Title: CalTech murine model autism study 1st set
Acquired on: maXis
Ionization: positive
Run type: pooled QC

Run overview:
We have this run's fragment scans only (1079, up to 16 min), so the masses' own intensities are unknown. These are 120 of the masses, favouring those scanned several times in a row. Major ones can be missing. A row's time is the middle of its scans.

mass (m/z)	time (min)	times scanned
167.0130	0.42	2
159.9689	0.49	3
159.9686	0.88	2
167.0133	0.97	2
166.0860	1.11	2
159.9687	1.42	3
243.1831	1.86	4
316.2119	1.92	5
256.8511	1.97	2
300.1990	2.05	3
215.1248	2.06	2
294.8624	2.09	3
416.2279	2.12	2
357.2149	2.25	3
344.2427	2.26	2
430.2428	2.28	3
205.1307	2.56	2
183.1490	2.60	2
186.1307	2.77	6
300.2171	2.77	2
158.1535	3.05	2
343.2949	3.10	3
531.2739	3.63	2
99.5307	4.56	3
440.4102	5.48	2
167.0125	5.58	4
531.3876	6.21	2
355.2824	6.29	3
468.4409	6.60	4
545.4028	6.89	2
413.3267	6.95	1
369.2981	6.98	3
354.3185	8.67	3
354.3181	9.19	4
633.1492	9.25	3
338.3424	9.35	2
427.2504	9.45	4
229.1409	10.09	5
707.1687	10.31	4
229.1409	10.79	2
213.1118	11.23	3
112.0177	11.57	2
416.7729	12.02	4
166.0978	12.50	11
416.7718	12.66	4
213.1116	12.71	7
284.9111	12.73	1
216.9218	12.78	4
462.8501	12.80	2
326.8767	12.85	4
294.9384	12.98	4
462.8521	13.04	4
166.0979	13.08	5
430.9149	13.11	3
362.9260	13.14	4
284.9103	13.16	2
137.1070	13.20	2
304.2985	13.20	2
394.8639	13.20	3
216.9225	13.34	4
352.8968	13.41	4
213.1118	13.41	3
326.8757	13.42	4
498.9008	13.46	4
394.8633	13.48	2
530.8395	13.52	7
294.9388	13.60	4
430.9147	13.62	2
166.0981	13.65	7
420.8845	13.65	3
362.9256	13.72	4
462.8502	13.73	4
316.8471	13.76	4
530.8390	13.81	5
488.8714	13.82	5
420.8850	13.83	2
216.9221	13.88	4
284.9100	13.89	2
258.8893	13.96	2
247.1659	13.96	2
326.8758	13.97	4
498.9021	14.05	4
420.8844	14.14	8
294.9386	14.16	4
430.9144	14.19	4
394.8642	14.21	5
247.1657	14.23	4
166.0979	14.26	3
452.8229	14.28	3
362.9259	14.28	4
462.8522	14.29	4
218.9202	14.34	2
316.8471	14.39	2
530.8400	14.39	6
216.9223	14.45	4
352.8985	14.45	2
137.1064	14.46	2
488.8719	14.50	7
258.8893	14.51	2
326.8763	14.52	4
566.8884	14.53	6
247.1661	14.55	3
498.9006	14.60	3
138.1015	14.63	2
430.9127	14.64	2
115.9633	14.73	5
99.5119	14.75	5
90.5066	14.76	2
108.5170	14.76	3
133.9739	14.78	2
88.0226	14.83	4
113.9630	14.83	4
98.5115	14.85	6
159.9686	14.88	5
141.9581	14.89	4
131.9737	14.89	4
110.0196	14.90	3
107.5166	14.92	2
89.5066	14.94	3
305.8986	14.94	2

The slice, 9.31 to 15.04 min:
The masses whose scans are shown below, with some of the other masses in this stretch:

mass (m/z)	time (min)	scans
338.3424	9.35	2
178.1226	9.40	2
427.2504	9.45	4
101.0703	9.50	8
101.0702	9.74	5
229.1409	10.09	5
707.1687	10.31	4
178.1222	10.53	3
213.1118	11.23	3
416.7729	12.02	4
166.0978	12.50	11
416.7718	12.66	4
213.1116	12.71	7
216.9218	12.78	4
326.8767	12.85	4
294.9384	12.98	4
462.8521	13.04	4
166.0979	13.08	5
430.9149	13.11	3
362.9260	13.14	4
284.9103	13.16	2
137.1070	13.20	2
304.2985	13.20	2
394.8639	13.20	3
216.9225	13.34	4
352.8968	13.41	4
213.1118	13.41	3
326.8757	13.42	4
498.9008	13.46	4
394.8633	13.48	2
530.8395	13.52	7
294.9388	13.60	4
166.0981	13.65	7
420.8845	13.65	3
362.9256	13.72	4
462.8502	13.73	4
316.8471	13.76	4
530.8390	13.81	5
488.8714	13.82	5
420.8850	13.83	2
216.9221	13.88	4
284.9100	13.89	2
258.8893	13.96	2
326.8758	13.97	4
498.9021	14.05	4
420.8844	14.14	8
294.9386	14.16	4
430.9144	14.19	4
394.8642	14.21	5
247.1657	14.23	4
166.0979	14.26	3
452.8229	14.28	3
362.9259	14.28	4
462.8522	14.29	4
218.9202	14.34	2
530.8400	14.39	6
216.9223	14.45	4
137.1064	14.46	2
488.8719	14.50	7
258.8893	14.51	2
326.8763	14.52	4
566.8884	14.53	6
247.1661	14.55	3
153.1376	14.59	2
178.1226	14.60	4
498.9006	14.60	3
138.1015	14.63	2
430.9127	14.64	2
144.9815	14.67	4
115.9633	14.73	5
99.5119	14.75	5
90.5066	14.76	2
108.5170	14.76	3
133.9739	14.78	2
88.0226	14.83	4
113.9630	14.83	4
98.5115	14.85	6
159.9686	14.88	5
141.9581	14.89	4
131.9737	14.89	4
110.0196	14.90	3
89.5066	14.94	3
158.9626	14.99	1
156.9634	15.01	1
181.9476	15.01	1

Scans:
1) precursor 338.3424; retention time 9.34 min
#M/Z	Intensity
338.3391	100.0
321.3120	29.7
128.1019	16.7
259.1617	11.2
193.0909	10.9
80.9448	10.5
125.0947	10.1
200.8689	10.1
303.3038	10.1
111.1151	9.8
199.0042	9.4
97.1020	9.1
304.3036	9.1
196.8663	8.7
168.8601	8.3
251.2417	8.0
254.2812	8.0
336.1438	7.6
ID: Ion formula probably C22H44NO+.

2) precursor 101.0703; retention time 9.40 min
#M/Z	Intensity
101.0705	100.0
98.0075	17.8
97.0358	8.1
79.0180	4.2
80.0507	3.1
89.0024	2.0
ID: Ion formula probably C4H9N2O+. This scan alone may not settle the call.

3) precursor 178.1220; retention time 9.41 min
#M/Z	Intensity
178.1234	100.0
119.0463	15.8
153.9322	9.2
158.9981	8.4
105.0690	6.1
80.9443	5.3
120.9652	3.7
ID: Ion formula probably C11H16NO+.

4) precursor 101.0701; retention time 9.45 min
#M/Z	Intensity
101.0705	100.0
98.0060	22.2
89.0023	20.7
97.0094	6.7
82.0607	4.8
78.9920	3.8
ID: Ion formula probably C4H9N2O+. This scan alone may not settle the call.

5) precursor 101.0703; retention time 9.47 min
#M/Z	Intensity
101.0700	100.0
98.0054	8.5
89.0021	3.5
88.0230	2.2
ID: Ion formula probably C4H9N2O+. This scan alone may not settle the call.

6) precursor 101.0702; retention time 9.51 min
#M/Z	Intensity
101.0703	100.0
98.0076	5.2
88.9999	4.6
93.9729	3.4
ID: Ion formula probably C4H9N2O+. This scan alone may not settle the call.

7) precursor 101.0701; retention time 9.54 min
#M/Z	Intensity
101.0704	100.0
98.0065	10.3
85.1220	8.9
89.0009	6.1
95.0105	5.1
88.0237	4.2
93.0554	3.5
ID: Ion formula probably C4H9N2O+. This scan alone may not settle the call.

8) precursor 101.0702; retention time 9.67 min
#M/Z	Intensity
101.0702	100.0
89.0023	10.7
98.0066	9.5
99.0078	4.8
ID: Ion formula probably C4H9N2O+. This scan alone may not settle the call.

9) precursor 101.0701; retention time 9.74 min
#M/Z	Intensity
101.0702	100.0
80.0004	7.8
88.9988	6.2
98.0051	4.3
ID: Ion formula probably C4H9N2O+. This scan alone may not settle the call.

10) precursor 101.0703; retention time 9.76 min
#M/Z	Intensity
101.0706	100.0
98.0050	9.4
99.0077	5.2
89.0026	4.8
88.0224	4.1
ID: Ion formula probably C4H9N2O+. This scan alone may not settle the call.

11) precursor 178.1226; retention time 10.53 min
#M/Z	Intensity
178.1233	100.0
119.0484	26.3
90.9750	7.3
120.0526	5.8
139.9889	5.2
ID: The ion is C11H16NO+.
Annotated peaks: 119.0484 C8H7O+ (loss of C3H9N); 178.1233 C11H16NO+ precursor

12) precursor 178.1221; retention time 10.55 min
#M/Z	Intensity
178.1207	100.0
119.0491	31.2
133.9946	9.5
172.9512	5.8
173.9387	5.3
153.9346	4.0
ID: The ion is C11H16NO+.
Annotated peaks: 119.0491 C8H7O+ (loss of C3H9N); 178.1207 C11H16NO+ precursor

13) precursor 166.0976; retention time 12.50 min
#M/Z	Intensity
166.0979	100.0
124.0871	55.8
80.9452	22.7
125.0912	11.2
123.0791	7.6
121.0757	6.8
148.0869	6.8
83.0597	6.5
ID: C8H12N3O+; most likely C8H11N3O as [M+H]+. No structure assigned. Likely class: Organonitrogen compounds.
Possible structures for C8H11N3O [M+H]+ (probability): N-(4,6-dimethylpyrimidin-2-yl)acetamide, CC(=O)Nc1nc(C)cc(C)n1: 0.05; N-(2,5-dimethylpyrimidin-4-yl)acetamide, CC(=O)Nc1nc(C)ncc1C (in silico): 0.05; not listed: 0.90
Annotated peaks: 83.0597 C4H7N2+ (loss of C4H5NO); 121.0757 C7H9N2+ (loss of CH3NO); 124.0871 C6H10N3+ (loss of C2H2O); 148.0869 C8H10N3+ (loss of H2O); 166.0979 C8H12N3O+ precursor

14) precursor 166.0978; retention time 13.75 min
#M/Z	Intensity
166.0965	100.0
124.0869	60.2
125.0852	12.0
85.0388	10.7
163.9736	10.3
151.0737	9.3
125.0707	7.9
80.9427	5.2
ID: C8H12N3O+; most likely C8H11N3O as [M+H]+. No structure assigned. Likely class: Organonitrogen compounds.
Possible structures for C8H11N3O [M+H]+ (probability): N-(2,5-dimethylpyrimidin-4-yl)acetamide, CC(=O)Nc1nc(C)ncc1C (in silico): 0.08; N-(2,6-dimethylpyrimidin-4-yl)acetamide, CC(=O)Nc1cc(C)nc(C)n1 (in silico): 0.06; N-(4,6-dimethylpyrimidin-2-yl)acetamide, CC(=O)Nc1nc(C)cc(C)n1: 0.06; not listed: 0.80
Annotated peaks: 85.0388 C3H5N2O+ (loss of C5H7N); 124.0869 C6H10N3+ (loss of C2H2O); 125.0707 C6H9N2O+ (loss of C2H3N); 151.0737 C7H9N3O+•; 166.0965 C8H12N3O+ precursor

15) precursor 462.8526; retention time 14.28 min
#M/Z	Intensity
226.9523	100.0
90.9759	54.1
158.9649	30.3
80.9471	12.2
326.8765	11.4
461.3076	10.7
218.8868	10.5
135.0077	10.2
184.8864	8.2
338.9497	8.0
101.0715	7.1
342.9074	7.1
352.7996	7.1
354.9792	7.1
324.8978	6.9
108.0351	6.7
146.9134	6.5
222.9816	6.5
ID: Reads as inorganic or metal-containing ion. This scan alone may not settle the call.

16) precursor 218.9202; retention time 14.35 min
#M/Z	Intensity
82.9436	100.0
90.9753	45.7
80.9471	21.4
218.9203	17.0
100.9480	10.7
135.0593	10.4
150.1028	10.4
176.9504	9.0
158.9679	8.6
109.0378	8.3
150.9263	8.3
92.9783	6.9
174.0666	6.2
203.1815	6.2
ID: Ion formula probably C3HCl2F3NaO2+.
Possible structures for C3HCl2F3O2 [M+Na]+ (probability): dichloromethyl 2,2,2-trifluoroacetate, O=C(OC(Cl)Cl)C(F)(F)F: 0.36; not listed: 0.64
Annotated peaks: 82.9436 CHCl2+; 90.9753 C3HClF+; 218.9203 C3HCl2F3NaO2+ precursor

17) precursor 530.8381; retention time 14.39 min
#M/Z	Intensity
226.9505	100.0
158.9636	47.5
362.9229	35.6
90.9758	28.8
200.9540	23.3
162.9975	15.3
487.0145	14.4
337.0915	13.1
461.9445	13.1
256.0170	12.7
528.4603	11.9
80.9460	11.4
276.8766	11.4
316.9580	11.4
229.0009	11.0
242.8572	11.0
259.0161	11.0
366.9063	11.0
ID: Reads as inorganic or metal-containing ion. This scan alone may not settle the call.

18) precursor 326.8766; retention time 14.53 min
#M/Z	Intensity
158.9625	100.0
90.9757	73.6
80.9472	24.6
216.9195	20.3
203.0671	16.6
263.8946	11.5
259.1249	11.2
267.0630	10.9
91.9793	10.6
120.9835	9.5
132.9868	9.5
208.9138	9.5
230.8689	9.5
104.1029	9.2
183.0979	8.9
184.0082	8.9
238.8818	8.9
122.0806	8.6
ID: Reads as inorganic or metal-containing ion. This scan alone may not settle the call.

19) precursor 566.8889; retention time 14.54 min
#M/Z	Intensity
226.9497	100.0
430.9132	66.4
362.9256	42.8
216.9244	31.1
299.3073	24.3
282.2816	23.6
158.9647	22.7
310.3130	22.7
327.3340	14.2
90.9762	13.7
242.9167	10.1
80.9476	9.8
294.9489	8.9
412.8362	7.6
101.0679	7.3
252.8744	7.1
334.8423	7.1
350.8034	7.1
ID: Reads as salt cluster ion. This scan alone may not settle the call.

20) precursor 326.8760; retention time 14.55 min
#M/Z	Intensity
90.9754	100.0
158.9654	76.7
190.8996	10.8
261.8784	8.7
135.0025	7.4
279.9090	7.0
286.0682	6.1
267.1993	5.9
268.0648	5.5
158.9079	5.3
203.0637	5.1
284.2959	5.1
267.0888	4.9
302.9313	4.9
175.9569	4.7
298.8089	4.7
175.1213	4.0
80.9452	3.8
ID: Reads as inorganic or metal-containing ion.

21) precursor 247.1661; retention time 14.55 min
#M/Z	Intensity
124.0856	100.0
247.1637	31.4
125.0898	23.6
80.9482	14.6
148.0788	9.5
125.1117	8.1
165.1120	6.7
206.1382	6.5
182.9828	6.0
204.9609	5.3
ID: The ion is C12H19N6+. This scan alone may not settle the call.
Annotated peaks: 124.0856 C6H10N3+; 165.1120 C8H13N4+ (loss of C4H6N2); 206.1382 C10H16N5+ (loss of C2H3N); 247.1637 C12H19N6+ precursor

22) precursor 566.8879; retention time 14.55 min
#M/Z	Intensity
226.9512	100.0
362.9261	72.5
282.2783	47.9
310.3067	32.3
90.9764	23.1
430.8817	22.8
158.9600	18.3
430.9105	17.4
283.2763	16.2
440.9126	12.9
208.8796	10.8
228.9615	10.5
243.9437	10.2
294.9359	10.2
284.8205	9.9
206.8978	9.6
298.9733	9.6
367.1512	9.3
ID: Reads as salt cluster ion. This scan alone may not settle the call.

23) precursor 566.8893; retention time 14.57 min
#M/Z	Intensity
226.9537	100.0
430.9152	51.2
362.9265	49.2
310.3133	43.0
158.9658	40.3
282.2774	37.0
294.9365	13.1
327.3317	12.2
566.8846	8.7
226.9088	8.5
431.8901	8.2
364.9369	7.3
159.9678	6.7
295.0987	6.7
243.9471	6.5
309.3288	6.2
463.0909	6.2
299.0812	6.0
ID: Reads as salt cluster ion. This scan alone may not settle the call.

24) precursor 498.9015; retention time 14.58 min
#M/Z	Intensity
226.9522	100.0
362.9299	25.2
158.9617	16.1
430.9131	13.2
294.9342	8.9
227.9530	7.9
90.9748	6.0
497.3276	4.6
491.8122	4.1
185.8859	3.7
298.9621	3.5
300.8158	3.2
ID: Reads as salt cluster ion.

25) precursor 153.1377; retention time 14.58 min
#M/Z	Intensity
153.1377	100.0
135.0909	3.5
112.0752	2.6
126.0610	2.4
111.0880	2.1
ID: Ion formula probably C9H17N2+.

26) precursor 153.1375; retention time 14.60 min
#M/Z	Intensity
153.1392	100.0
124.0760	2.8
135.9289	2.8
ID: Ion formula probably C9H17N2+. This scan alone may not settle the call.

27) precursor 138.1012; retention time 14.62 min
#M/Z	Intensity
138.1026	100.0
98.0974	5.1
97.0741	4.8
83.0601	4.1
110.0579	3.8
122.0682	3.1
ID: Ion formula probably C7H12N3+. This scan alone may not settle the call.

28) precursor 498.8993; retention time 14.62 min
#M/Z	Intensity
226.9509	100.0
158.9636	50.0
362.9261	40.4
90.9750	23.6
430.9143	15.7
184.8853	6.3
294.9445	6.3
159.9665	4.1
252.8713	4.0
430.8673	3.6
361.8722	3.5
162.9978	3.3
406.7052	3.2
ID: Reads as salt cluster ion.

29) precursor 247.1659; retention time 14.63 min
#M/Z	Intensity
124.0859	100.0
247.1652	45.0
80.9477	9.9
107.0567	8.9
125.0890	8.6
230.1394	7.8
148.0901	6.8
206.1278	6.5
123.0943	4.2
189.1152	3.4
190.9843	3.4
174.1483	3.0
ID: Ion formula probably C12H19N6+. This scan alone may not settle the call.
Annotated peaks: 124.0859 C6H10N3+; 230.1394 C12H16N5+ (loss of NH3); 247.1652 C12H19N6+ precursor

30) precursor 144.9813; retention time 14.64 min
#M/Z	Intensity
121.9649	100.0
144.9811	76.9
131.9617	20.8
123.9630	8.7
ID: Reads as inorganic or metal-containing ion.

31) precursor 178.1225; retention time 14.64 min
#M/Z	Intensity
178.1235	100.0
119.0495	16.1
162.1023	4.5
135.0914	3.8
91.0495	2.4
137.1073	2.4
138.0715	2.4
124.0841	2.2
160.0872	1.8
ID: The ion is C11H16NO+. This scan alone may not settle the call.
Annotated peaks: 119.0495 C8H7O+ (loss of C3H9N); 160.0872 C11H12O+•; 162.1023 C11H14O+•; 178.1235 C11H16NO+ precursor

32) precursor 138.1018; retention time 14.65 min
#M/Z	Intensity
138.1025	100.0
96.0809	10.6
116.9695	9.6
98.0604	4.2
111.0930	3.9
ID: C7H12N3+; most likely C7H11N3 as [M+H]+. No structure assigned.

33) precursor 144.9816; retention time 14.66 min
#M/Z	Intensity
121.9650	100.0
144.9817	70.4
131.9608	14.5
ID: Reads as inorganic or metal-containing ion.

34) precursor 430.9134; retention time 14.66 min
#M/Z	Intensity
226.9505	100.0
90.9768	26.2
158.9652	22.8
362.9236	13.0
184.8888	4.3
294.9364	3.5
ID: Reads as salt cluster ion.

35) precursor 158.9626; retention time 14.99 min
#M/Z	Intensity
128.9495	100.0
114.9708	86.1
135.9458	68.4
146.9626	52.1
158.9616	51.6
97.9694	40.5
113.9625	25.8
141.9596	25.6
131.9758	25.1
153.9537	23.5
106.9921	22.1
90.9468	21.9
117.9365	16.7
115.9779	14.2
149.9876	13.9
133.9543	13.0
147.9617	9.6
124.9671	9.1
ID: Reads as salt cluster ion.

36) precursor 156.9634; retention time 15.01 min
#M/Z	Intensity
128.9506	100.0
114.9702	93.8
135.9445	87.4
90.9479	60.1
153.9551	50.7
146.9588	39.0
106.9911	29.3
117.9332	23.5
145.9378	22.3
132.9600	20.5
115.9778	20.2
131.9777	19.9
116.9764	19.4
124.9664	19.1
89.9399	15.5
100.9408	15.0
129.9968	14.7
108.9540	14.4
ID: Reads as inorganic or metal-containing ion.

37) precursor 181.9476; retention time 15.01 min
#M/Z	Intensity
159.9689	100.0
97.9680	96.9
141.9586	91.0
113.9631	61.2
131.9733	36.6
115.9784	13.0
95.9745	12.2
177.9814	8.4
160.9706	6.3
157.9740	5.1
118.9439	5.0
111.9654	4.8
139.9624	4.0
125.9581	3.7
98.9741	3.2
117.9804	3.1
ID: Reads as inorganic or metal-containing ion.

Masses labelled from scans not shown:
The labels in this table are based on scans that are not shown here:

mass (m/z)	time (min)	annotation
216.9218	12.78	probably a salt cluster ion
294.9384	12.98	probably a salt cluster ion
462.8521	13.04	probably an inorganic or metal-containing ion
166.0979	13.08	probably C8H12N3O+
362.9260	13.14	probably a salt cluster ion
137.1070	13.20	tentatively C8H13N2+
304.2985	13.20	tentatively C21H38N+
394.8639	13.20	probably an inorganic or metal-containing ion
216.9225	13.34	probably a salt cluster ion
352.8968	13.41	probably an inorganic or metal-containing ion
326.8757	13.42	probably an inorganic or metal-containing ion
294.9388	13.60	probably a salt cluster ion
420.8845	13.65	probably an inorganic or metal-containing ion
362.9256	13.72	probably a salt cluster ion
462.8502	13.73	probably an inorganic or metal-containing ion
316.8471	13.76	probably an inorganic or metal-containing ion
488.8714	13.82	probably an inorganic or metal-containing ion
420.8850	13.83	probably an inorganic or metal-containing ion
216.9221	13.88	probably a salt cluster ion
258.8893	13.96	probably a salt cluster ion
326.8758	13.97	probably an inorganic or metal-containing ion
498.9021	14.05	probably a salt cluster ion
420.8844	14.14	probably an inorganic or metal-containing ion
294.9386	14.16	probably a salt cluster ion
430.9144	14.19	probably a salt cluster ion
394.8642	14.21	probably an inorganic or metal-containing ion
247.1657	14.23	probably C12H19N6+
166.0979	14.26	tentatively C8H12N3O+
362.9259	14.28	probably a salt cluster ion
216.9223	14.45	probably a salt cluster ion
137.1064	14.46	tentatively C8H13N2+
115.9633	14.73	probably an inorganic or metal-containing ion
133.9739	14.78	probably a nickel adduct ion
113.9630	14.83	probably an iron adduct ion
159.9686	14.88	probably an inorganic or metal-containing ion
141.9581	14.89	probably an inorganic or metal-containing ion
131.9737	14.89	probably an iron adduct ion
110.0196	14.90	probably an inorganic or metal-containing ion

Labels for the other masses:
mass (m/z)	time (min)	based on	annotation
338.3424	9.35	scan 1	tentatively C22H44NO+
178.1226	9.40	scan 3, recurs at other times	tentatively C11H16NO+ (perhaps background, or a peak's tail)
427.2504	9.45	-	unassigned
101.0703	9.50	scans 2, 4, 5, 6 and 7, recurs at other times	tentatively C4H9N2O+ (perhaps background, or a peak's tail)
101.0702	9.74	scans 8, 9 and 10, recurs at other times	tentatively C4H9N2O+ (perhaps background, or a peak's tail)
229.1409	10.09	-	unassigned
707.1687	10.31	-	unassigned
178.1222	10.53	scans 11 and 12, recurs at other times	C11H16NO+ (perhaps background, or a peak's tail)
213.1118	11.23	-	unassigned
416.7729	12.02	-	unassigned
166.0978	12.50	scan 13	probably C8H11N3O [M+H]+
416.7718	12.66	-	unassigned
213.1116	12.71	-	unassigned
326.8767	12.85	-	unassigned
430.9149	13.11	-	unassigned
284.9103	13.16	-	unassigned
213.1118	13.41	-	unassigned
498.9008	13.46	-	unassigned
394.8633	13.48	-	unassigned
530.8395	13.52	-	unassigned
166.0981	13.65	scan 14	probably C8H11N3O [M+H]+
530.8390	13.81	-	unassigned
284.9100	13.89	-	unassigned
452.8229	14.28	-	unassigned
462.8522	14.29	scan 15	probably an inorganic or metal-containing ion
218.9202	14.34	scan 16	tentatively C3HCl2F3NaO2+
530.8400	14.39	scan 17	probably an inorganic or metal-containing ion
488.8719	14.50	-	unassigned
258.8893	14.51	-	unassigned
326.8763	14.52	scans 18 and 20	probably an inorganic or metal-containing ion
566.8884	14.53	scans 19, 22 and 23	probably a salt cluster ion
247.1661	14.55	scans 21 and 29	probably C12H19N6+
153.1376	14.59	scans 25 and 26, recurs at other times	tentatively C9H17N2+ (perhaps background, or a peak's tail)
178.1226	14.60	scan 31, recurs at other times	probably C11H16NO+ (perhaps background, or a peak's tail)
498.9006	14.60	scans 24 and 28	probably a salt cluster ion
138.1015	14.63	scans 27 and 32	probably C7H11N3 [M+H]+
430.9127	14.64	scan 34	probably a salt cluster ion
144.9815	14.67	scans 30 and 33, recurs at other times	probably an inorganic or metal-containing ion (perhaps background, or a peak's tail)
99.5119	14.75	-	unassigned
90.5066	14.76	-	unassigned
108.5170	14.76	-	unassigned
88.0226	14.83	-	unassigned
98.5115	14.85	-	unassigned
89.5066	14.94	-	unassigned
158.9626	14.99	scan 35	probably a salt cluster ion
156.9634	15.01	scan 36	probably an inorganic or metal-containing ion
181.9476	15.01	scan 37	probably an inorganic or metal-containing ion